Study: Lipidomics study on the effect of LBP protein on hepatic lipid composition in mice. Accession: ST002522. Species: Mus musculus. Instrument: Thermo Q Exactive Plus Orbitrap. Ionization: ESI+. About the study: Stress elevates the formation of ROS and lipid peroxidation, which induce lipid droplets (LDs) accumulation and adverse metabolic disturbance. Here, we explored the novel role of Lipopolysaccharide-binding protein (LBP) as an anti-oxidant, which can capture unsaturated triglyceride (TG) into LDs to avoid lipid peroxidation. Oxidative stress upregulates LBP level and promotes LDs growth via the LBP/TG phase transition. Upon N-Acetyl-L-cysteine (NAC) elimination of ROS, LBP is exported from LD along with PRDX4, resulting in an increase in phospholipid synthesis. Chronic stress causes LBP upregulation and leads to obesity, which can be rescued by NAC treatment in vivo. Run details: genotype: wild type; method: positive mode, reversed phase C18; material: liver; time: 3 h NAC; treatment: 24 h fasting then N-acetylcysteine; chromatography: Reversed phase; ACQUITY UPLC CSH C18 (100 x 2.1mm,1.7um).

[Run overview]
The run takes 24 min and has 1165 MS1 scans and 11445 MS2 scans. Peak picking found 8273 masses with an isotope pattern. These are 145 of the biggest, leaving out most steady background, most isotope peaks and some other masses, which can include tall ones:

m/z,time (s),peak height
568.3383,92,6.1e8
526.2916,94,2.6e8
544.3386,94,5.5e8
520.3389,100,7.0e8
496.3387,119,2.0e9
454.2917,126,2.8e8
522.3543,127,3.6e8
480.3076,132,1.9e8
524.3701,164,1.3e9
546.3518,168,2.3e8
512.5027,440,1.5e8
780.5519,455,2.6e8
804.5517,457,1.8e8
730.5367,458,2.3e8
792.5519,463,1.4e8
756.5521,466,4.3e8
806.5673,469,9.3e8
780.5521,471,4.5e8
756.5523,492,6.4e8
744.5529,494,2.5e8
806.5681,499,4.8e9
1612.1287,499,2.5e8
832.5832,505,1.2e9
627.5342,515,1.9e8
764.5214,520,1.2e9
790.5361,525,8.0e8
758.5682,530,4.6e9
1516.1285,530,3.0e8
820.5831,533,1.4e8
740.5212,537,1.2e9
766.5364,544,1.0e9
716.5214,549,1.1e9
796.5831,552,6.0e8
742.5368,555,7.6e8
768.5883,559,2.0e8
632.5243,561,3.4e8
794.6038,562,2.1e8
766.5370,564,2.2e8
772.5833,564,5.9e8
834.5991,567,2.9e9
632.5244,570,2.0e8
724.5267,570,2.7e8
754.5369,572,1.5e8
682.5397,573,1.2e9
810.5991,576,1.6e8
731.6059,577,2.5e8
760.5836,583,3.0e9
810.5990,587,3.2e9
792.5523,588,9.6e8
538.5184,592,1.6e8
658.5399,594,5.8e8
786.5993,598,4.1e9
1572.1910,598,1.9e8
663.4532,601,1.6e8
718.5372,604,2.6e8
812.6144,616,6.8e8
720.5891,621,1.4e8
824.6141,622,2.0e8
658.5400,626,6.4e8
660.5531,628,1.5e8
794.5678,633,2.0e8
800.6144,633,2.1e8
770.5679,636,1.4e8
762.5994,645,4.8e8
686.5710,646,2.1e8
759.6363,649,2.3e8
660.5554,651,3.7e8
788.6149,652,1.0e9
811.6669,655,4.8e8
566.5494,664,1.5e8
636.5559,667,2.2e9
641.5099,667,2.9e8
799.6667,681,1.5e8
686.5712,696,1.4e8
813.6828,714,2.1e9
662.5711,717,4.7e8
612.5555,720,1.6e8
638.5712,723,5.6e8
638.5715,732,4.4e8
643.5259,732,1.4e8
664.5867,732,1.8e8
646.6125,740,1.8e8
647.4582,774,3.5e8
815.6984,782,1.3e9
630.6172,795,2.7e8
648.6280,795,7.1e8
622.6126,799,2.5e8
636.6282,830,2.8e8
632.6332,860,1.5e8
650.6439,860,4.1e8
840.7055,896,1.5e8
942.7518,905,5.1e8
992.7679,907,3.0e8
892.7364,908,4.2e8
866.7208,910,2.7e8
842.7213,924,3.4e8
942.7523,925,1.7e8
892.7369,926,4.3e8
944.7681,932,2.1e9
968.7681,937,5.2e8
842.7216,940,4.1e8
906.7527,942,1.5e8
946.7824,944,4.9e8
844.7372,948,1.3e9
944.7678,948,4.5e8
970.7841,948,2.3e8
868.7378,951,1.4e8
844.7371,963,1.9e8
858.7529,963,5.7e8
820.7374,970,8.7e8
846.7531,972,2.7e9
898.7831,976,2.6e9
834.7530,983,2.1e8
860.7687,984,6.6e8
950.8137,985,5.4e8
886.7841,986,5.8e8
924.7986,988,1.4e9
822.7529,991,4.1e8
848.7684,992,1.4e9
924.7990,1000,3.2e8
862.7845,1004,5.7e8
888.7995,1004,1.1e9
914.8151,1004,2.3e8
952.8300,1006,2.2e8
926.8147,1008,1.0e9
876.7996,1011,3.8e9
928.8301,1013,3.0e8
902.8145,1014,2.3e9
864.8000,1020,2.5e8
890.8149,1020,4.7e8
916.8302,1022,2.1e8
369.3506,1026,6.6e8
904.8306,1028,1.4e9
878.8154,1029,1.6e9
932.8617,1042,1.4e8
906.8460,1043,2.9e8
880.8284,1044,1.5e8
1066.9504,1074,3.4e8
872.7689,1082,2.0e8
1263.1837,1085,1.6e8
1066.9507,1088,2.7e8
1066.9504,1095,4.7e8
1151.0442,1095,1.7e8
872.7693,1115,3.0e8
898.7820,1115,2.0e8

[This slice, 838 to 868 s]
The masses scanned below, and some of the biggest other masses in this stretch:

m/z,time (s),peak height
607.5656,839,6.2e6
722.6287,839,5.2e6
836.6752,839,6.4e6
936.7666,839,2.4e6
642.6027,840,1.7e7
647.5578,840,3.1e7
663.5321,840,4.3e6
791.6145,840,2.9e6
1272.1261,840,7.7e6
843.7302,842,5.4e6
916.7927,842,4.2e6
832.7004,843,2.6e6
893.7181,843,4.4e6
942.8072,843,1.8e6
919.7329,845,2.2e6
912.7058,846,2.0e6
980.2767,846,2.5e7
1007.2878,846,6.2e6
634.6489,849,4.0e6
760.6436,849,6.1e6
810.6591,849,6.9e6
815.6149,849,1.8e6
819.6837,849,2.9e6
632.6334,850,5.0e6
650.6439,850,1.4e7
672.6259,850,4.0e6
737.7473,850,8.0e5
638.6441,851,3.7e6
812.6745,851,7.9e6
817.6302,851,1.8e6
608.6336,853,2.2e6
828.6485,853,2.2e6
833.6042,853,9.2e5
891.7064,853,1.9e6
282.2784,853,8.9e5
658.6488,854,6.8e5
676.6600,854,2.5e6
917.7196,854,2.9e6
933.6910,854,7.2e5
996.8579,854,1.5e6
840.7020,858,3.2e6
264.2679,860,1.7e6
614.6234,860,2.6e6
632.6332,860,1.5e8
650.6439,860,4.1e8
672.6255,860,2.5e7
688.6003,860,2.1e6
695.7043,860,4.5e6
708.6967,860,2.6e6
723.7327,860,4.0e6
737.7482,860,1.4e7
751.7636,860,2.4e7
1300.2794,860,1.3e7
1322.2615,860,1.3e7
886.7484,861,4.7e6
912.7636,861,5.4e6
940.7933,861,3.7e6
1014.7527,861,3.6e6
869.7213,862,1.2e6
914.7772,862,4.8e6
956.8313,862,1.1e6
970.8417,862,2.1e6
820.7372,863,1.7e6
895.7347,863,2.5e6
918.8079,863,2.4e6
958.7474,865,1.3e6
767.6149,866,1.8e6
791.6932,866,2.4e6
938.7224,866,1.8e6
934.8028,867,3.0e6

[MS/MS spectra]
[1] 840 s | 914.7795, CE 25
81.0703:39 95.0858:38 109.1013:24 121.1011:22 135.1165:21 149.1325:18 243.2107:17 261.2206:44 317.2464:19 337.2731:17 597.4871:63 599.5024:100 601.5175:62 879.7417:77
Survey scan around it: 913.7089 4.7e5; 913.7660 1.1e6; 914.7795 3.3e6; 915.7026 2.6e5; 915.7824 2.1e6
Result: Likely formula C57H100O7 ([M+NH4]+, ion C57H104NO7+). (p = 0.94). Likely class: Glycerolipids.
Fragment ions:
  81.0703 C6H9+
  95.0858 C7H11+
  109.1013 C8H13+
  121.1011 C9H13+
  135.1165 C10H15+
  149.1325 C11H17+
  243.2107 C18H27+
  261.2206 C18H29O+
  337.2731 C21H37O3+
  597.4871 C39H65O4+
  599.5024 C39H67O4+
  879.7417 C57H99O6+ (loss of H2O + NH3)

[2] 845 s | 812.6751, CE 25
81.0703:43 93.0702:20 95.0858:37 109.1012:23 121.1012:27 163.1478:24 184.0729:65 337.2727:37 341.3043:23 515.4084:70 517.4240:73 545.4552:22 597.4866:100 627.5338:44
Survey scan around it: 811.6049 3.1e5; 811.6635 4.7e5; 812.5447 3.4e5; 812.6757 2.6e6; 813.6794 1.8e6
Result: Lipid: TG 48:6 (C51H86O6, [M+NH4]+).
Fragment ions:
  81.0703 C6H9+
  93.0702 C7H9+
  95.0858 C7H11+
  109.1012 C8H13+
  121.1012 C9H13+
  163.1478 C12H19+
  341.3043 C21H41O3+
  515.4084 C33H55O4+
  517.4240 C33H57O4+
  545.4552 C35H61O4+
  597.4866 C39H65O4+
  627.5338 C41H71O4+

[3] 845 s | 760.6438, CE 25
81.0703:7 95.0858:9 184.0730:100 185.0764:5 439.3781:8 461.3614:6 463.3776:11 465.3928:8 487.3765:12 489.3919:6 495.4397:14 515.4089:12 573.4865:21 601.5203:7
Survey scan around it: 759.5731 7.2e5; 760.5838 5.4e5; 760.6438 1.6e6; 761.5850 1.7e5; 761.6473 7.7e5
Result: Small ions: 95.0858 C7H11+, 81.0703 C6H9+.

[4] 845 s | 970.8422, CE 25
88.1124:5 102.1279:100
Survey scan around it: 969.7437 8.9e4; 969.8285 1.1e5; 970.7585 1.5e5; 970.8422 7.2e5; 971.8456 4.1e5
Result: Small ions: 102.1279 C6H16N+, 88.1124 C5H14N+.

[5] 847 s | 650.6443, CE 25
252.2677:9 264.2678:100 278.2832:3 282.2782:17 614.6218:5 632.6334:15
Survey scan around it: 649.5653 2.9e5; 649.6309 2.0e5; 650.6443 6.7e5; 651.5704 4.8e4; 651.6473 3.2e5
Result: Cer 18:1;O2/24:0, C42H83NO3, [M+H]+; ceramide by its class-specific fragments.
Fragment ions:
  632.6334 C42H82NO2+ (loss of H2O)

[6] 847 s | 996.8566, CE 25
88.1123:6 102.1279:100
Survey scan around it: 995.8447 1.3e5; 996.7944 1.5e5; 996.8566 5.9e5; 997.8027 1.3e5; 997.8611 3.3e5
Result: Small ions: 102.1279 C6H16N+, 88.1123 C5H14N+.

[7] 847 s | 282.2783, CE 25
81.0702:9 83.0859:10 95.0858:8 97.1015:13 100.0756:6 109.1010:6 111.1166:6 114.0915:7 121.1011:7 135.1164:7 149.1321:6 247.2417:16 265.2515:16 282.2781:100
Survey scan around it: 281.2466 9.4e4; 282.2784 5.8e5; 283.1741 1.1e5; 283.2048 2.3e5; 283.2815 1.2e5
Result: Ion formula C18H36NO+; adduct and structure open. (p = 1.00).
Fragment ions:
  81.0702 C6H9+
  83.0859 C6H11+
  95.0858 C7H11+
  97.1015 C7H13+
  100.0756 C5H10NO+
  109.1010 C8H13+
  111.1166 C8H15+
  114.0915 C6H12NO+
  121.1011 C9H13+
  135.1164 C10H15+
  149.1321 C11H17+
  247.2417 C18H31+ (loss of H2O + NH3)
  282.2781 C18H36NO+ precursor

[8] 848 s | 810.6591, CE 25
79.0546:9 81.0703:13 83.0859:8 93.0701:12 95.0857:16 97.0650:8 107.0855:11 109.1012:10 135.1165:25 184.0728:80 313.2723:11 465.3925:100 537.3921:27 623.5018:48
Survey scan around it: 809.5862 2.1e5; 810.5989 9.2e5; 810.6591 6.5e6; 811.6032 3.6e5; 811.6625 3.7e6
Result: Lipid: TG 48:7 (C51H84O6, [M+NH4]+).
Fragment ions:
  79.0546 C6H7+
  81.0703 C6H9+
  83.0859 C6H11+
  93.0701 C7H9+
  95.0857 C7H11+
  97.0650 C6H9O+
  107.0855 C8H11+
  109.1012 C8H13+
  135.1165 C10H15+
  623.5018 C41H67O4+

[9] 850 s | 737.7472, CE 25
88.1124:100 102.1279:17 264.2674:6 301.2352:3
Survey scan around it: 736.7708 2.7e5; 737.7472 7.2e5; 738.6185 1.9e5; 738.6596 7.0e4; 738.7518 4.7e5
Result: Formula candidates: C47H97N2O3+, score 0.83. Top candidate: [M+H]+ of C47H96N2O3. If C47H97N2O3+: peaks explained: 102.1279 C6H16N+, 88.1124 C5H14N+.

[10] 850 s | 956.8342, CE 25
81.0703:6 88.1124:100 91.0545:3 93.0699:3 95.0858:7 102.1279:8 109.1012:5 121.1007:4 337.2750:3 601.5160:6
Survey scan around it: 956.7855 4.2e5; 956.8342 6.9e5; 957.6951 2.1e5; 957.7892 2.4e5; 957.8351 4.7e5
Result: Small ions: 102.1279 C6H16N+, 95.0858 C7H11+, 88.1124 C5H14N+, 81.0703 C6H9+.

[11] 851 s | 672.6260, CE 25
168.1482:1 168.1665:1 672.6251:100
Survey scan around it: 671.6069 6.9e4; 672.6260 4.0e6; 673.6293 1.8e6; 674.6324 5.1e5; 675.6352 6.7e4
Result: Comes out with scan 5, and together they fit one molecule, C42H83NO3, as [M+H]+ there and [M+Na]+ here. That would make the ion C42H83NNaO3+.

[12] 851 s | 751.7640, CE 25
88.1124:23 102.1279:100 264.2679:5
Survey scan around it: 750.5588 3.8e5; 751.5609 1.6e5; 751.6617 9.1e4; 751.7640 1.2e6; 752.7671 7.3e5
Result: Formula candidates: C48H99N2O3+, score 0.55. Top candidate: [M+H]+ of C48H98N2O3. If C48H99N2O3+: fragments: 264.2679 C18H34N+, 102.1279 C6H16N+, 88.1124 C5H14N+.

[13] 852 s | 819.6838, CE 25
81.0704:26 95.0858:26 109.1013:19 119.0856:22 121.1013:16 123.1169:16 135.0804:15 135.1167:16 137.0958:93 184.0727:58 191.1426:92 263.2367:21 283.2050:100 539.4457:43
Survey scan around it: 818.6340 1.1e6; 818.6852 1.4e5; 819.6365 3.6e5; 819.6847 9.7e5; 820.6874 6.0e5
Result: Small ions: 135.1167 C10H15+, 123.1169 C9H15+, 121.1013 C9H13+, 119.0856 C9H11+, 109.1013 C8H13+, 95.0858 C7H11+, 81.0704 C6H9+.

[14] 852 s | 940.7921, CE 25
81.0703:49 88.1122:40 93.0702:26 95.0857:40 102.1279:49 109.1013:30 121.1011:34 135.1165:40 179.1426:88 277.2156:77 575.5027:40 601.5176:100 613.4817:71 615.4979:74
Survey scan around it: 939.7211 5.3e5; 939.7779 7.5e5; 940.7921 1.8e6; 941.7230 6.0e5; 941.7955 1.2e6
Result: Ion formula probably C59H106NO7+. (p = 0.82).
Fragment ions:
  81.0703 C6H9+
  93.0702 C7H9+
  95.0857 C7H11+
  109.1013 C8H13+
  121.1011 C9H13+
  135.1165 C10H15+
  179.1426 C12H19O+
  277.2156 C18H29O2+
  575.5027 C37H67O4+
  601.5176 C39H69O4+
  613.4817 C39H65O5+
  615.4979 C39H67O5+

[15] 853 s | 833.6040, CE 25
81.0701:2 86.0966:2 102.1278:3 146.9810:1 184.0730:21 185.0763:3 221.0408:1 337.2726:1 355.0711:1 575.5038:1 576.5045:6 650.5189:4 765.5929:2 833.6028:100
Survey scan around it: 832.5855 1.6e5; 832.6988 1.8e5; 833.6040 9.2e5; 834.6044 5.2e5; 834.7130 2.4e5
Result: Appears at about the same time as scan 2, and the two masses fit one molecule, C51H86O6, as [M+NH4]+ there and [M+K]+ here. From this scan alone: Small ions: 102.1278 C6H16N+, 86.0966 C5H12N+, 81.0701 C6H9+.

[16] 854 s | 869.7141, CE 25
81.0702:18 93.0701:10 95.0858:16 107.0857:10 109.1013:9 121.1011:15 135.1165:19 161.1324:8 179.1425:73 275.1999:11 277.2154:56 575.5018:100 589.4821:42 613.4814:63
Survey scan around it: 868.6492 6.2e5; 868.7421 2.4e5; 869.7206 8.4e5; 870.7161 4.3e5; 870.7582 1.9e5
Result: Small ions: 161.1324 C12H17+, 135.1165 C10H15+, 121.1011 C9H13+, 109.1013 C8H13+, 107.0857 C8H11+, 95.0858 C7H11+, 93.0701 C7H9+, 81.0702 C6H9+.

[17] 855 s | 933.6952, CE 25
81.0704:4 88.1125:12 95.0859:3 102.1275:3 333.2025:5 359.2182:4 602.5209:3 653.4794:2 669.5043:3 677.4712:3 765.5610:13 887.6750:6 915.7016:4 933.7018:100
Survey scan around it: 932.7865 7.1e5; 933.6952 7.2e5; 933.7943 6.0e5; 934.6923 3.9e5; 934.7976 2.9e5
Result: Small ions: 102.1275 C6H16N+, 95.0859 C7H11+, 88.1125 C5H14N+, 81.0704 C6H9+.

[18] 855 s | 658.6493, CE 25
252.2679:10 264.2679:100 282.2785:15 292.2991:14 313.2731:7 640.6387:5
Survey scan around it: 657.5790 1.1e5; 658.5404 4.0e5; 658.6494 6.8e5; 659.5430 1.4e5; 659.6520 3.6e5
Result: Level 3: Cer 18:1;O2/26:1 | C44H85NO3 | [M+H-H2O]+.
Fragment ions:
  282.2785 C18H36NO+
  292.2991 C20H38N+
  640.6387 C44H82NO+ (loss of H2O)

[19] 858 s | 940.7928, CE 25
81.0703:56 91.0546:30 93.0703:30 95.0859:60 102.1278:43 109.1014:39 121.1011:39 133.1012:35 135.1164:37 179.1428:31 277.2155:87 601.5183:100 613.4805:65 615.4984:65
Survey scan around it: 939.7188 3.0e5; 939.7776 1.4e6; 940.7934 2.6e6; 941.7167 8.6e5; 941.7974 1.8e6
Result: Ion formula probably C59H106NO7+. (p = 0.82).
Fragment ions:
  81.0703 C6H9+
  91.0546 C7H7+
  93.0703 C7H9+
  95.0859 C7H11+
  109.1014 C8H13+
  121.1011 C9H13+
  133.1012 C10H13+
  135.1164 C10H15+
  179.1428 C12H19O+
  601.5183 C39H69O4+
  615.4984 C39H67O5+

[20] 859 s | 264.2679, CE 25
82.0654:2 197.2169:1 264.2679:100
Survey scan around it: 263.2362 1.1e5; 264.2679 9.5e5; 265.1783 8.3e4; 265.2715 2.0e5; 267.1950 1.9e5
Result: Ion formula C18H34N+; adduct and structure open. This scan alone may not settle the call. (p = 0.98).
Fragment ions:
  82.0654 C5H8N+
  264.2679 C18H34N+ precursor

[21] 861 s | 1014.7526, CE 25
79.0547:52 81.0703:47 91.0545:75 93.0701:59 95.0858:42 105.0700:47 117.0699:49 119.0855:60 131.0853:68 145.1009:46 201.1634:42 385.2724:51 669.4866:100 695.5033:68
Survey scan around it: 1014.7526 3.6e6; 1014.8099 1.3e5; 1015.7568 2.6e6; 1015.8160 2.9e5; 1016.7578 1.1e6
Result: Ion formula C67H100NO6+; adduct and structure open. (p = 0.92).
Fragment ions:
  79.0547 C6H7+
  81.0703 C6H9+
  91.0545 C7H7+
  93.0701 C7H9+
  95.0858 C7H11+
  105.0700 C8H9+
  117.0699 C9H9+
  119.0855 C9H11+
  131.0853 C10H11+
  145.1009 C11H13+
  201.1634 C15H21+
  669.4866 C45H65O4+
  695.5033 C47H67O4+

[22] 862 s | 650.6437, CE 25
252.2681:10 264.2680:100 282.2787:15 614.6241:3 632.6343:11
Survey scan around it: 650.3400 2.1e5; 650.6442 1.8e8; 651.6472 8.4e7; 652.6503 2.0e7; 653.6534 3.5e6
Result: Level 3: Cer 18:1;O2/24:0 | C42H83NO3 | [M+H]+. Double-bond positions are not determined.
Fragment ions:
  252.2681 C17H34N+
  264.2680 C18H34N+
  282.2787 C18H36NO+
  632.6343 C42H82NO2+ (loss of H2O)

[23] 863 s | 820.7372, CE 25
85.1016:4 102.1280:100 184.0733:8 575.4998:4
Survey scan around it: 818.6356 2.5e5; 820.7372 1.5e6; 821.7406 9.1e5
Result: Ion formula C51H98NO6+; adduct and structure open. (p = 0.92). Likely class: Glycerolipids.
Fragment ions:
  85.1016 C6H13+

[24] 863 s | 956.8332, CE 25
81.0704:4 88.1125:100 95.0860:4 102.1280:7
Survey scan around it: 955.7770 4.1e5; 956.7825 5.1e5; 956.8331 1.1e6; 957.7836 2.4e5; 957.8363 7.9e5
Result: Small ions: 102.1280 C6H16N+, 88.1125 C5H14N+.

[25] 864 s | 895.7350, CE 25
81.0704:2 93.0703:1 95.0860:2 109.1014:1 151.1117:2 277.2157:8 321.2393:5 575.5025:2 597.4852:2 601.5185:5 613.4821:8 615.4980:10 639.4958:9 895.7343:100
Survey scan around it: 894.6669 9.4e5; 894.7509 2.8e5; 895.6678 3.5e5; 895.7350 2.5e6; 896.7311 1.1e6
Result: Ion formula probably C55H100NaO7+.
Fragment ions:
  81.0704 C6H9+
  93.0703 C7H9+
  95.0860 C7H11+
  109.1014 C8H13+
  151.1117 C10H15O+
  321.2393 C18H34NaO3+
  597.4852 C37H66NaO4+
  639.4958 C39H68NaO5+
  895.7343 C55H100NaO7+ precursor

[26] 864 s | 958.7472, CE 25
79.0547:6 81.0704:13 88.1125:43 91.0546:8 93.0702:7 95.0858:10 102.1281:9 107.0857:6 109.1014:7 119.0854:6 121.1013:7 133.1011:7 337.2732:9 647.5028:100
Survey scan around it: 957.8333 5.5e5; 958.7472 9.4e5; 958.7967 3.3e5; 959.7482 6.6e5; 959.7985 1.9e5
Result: Small ions: 133.1011 C10H13+, 121.1013 C9H13+, 119.0854 C9H11+, 109.1014 C8H13+, 107.0857 C8H11+, 102.1281 C6H16N+, 95.0858 C7H11+, 93.0702 C7H9+, 91.0546 C7H7+, 88.1125 C5H14N+, 81.0704 C6H9+, 79.0547 C6H7+.

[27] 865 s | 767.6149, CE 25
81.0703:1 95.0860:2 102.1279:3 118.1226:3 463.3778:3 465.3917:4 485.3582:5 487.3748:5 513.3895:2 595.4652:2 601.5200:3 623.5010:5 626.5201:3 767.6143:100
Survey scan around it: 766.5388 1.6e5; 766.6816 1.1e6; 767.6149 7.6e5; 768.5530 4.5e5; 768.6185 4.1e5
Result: Likely formula C47H84O6 ([M+Na]+, ion C47H84NaO6+). (p = 0.87). Likely class: Glycerolipids.
Fragment ions:
  81.0703 C6H9+
  95.0860 C7H11+
  465.3917 C27H54NaO4+
  487.3748 C29H52NaO4+
  623.5010 C39H68NaO4+
  767.6143 C47H84NaO6+ precursor

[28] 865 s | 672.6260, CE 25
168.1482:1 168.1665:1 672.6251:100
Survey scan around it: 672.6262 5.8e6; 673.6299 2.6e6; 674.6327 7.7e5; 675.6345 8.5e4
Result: Elutes with scan 22, and together they fit one molecule, C42H83NO3, as [M+H]+ there and [M+Na]+ here. That would make the ion C42H83NNaO3+.

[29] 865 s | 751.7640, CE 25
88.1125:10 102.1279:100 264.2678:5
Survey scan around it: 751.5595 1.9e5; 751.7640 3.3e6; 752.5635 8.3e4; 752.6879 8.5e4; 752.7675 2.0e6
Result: Formula candidates: C48H99N2O3+, score 0.61. Top candidate: [M+H]+ of C48H98N2O3. If C48H99N2O3+: fragment formulas: 102.1279 C6H16N+, 88.1125 C5H14N+.

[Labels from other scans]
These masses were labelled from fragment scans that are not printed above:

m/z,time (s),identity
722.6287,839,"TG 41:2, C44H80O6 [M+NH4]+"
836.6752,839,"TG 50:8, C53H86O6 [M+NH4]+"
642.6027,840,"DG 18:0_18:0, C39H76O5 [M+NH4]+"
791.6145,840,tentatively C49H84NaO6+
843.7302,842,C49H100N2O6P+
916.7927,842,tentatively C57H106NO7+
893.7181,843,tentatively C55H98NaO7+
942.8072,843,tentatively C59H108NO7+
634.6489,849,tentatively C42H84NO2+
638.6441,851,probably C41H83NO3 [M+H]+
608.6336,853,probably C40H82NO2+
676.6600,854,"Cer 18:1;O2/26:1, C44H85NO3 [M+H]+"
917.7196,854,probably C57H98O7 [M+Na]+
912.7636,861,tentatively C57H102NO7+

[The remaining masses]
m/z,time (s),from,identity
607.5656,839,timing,probably [M+H-H2O]+ of the molecule that gives 642.6027 (DG 18:0_18:0)
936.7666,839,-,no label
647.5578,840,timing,probably [M+Na]+ of the molecule that gives 642.6027 (DG 18:0_18:0)
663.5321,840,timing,probably [M+K]+ of the molecule that gives 642.6027 (DG 18:0_18:0)
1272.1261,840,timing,probably [2M+Na]+ of the molecule that gives 642.6027 (DG 18:0_18:0)
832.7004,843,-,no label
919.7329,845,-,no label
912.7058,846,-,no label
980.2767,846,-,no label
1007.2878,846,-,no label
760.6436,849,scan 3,no label
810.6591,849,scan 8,"TG 48:7, C51H84O6 [M+NH4]+"
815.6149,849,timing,probably [M+Na]+ of the molecule that gives 810.6591 (TG 48:7)
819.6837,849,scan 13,no label
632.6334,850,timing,probably [M+H-H2O]+ of the molecule that gives 650.6439 (Cer 18:1;O2/24:0)
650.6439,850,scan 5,"Cer 18:1;O2/24:0, C42H83NO3 [M+H]+"
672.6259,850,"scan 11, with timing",probably [M+Na]+ of the molecule that gives 650.6439 (Cer 18:1;O2/24:0)
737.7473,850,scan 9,no label
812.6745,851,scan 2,"TG 48:6, C51H86O6 [M+NH4]+"
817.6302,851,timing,probably [M+Na]+ of the molecule that gives 812.6745 (TG 48:6)
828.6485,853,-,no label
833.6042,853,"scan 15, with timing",probably [M+K]+ of the molecule that gives 812.6745 (TG 48:6)
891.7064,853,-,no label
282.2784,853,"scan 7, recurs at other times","C18H36NO+ (perhaps background, or a peak's tail)"
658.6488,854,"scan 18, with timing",probably [M+H-H2O]+ of the molecule that gives 676.6600 (Cer 18:1;O2/26:1)
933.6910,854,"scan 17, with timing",probably [M+K]+ of the molecule that gives 917.7196 (C57H98O7)
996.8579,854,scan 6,no label
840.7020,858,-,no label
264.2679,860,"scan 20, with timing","C18H34N+, probably an in-source fragment of the molecule that gives 650.6439 (Cer 18:1;O2/24:0)"
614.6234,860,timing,probably [M+H-2H2O]+ of the molecule that gives 650.6439 (Cer 18:1;O2/24:0)
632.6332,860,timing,probably [M+H-H2O]+ of the molecule that gives 650.6439 (Cer 18:1;O2/24:0)
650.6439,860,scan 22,"Cer 18:1;O2/24:0, C42H83NO3 [M+H]+"
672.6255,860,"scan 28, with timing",probably [M+Na]+ of the molecule that gives 650.6439 (Cer 18:1;O2/24:0)
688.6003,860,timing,probably [M+K]+ of the molecule that gives 650.6439 (Cer 18:1;O2/24:0)
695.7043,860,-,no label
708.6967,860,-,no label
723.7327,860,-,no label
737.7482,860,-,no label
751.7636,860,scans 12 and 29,no label
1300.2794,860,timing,probably [2M+H]+ of the molecule that gives 650.6439 (Cer 18:1;O2/24:0)
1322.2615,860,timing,probably [2M+Na]+ of the molecule that gives 650.6439 (Cer 18:1;O2/24:0)
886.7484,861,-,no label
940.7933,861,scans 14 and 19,tentatively C59H106NO7+
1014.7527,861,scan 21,C67H100NO6+
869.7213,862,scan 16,no label
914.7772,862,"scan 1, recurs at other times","probably C57H100O7 [M+NH4]+ (perhaps background, or a peak's tail)"
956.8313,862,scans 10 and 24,no label
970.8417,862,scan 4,no label
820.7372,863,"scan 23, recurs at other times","C51H98NO6+ (perhaps background, or a peak's tail)"
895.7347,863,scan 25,tentatively C55H100NaO7+
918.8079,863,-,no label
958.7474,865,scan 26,no label
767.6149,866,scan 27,probably C47H84O6 [M+Na]+
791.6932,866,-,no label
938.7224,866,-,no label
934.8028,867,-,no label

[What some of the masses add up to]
- At 840 s, 5 masses probably come from one molecule, DG 18:0_18:0 (C39H76O5): 642.6027 [M+NH4]+, 647.5578 [M+Na]+, 663.5321 [M+K]+, 607.5656 [M+H-H2O]+ and 1272.1261 [2M+Na]+.
- At 849 s, 2 masses probably come from one molecule, TG 48:7 (C51H84O6): 810.6591 [M+NH4]+ and 815.6149 [M+Na]+.
- At 850 s, 3 masses probably come from one molecule, Cer 18:1;O2/24:0 (C42H83NO3): 650.6439 [M+H]+, 672.6259 [M+Na]+ and 632.6334 [M+H-H2O]+.
- At 851 s, 3 masses probably come from one molecule, TG 48:6 (C51H86O6): 812.6745 [M+NH4]+, 817.6302 [M+Na]+ and 833.6042 [M+K]+.
- At 854 s, 2 masses probably come from one molecule, Cer 18:1;O2/26:1 (C44H85NO3): 676.6600 [M+H]+ and 658.6488 [M+H-H2O]+.
- At 854 s, 2 masses probably come from one molecule, C57H98O7: 917.7196 [M+Na]+ and 933.6910 [M+K]+.
- At 860 s, 8 masses probably come from one molecule, Cer 18:1;O2/24:0 (C42H83NO3): 650.6439 [M+H]+, 672.6255 [M+Na]+, 688.6003 [M+K]+, 632.6332 [M+H-H2O]+, 614.6234 [M+H-2H2O]+, 1300.2794 [2M+H]+, 1322.2615 [2M+Na]+ and 264.2679 fragment.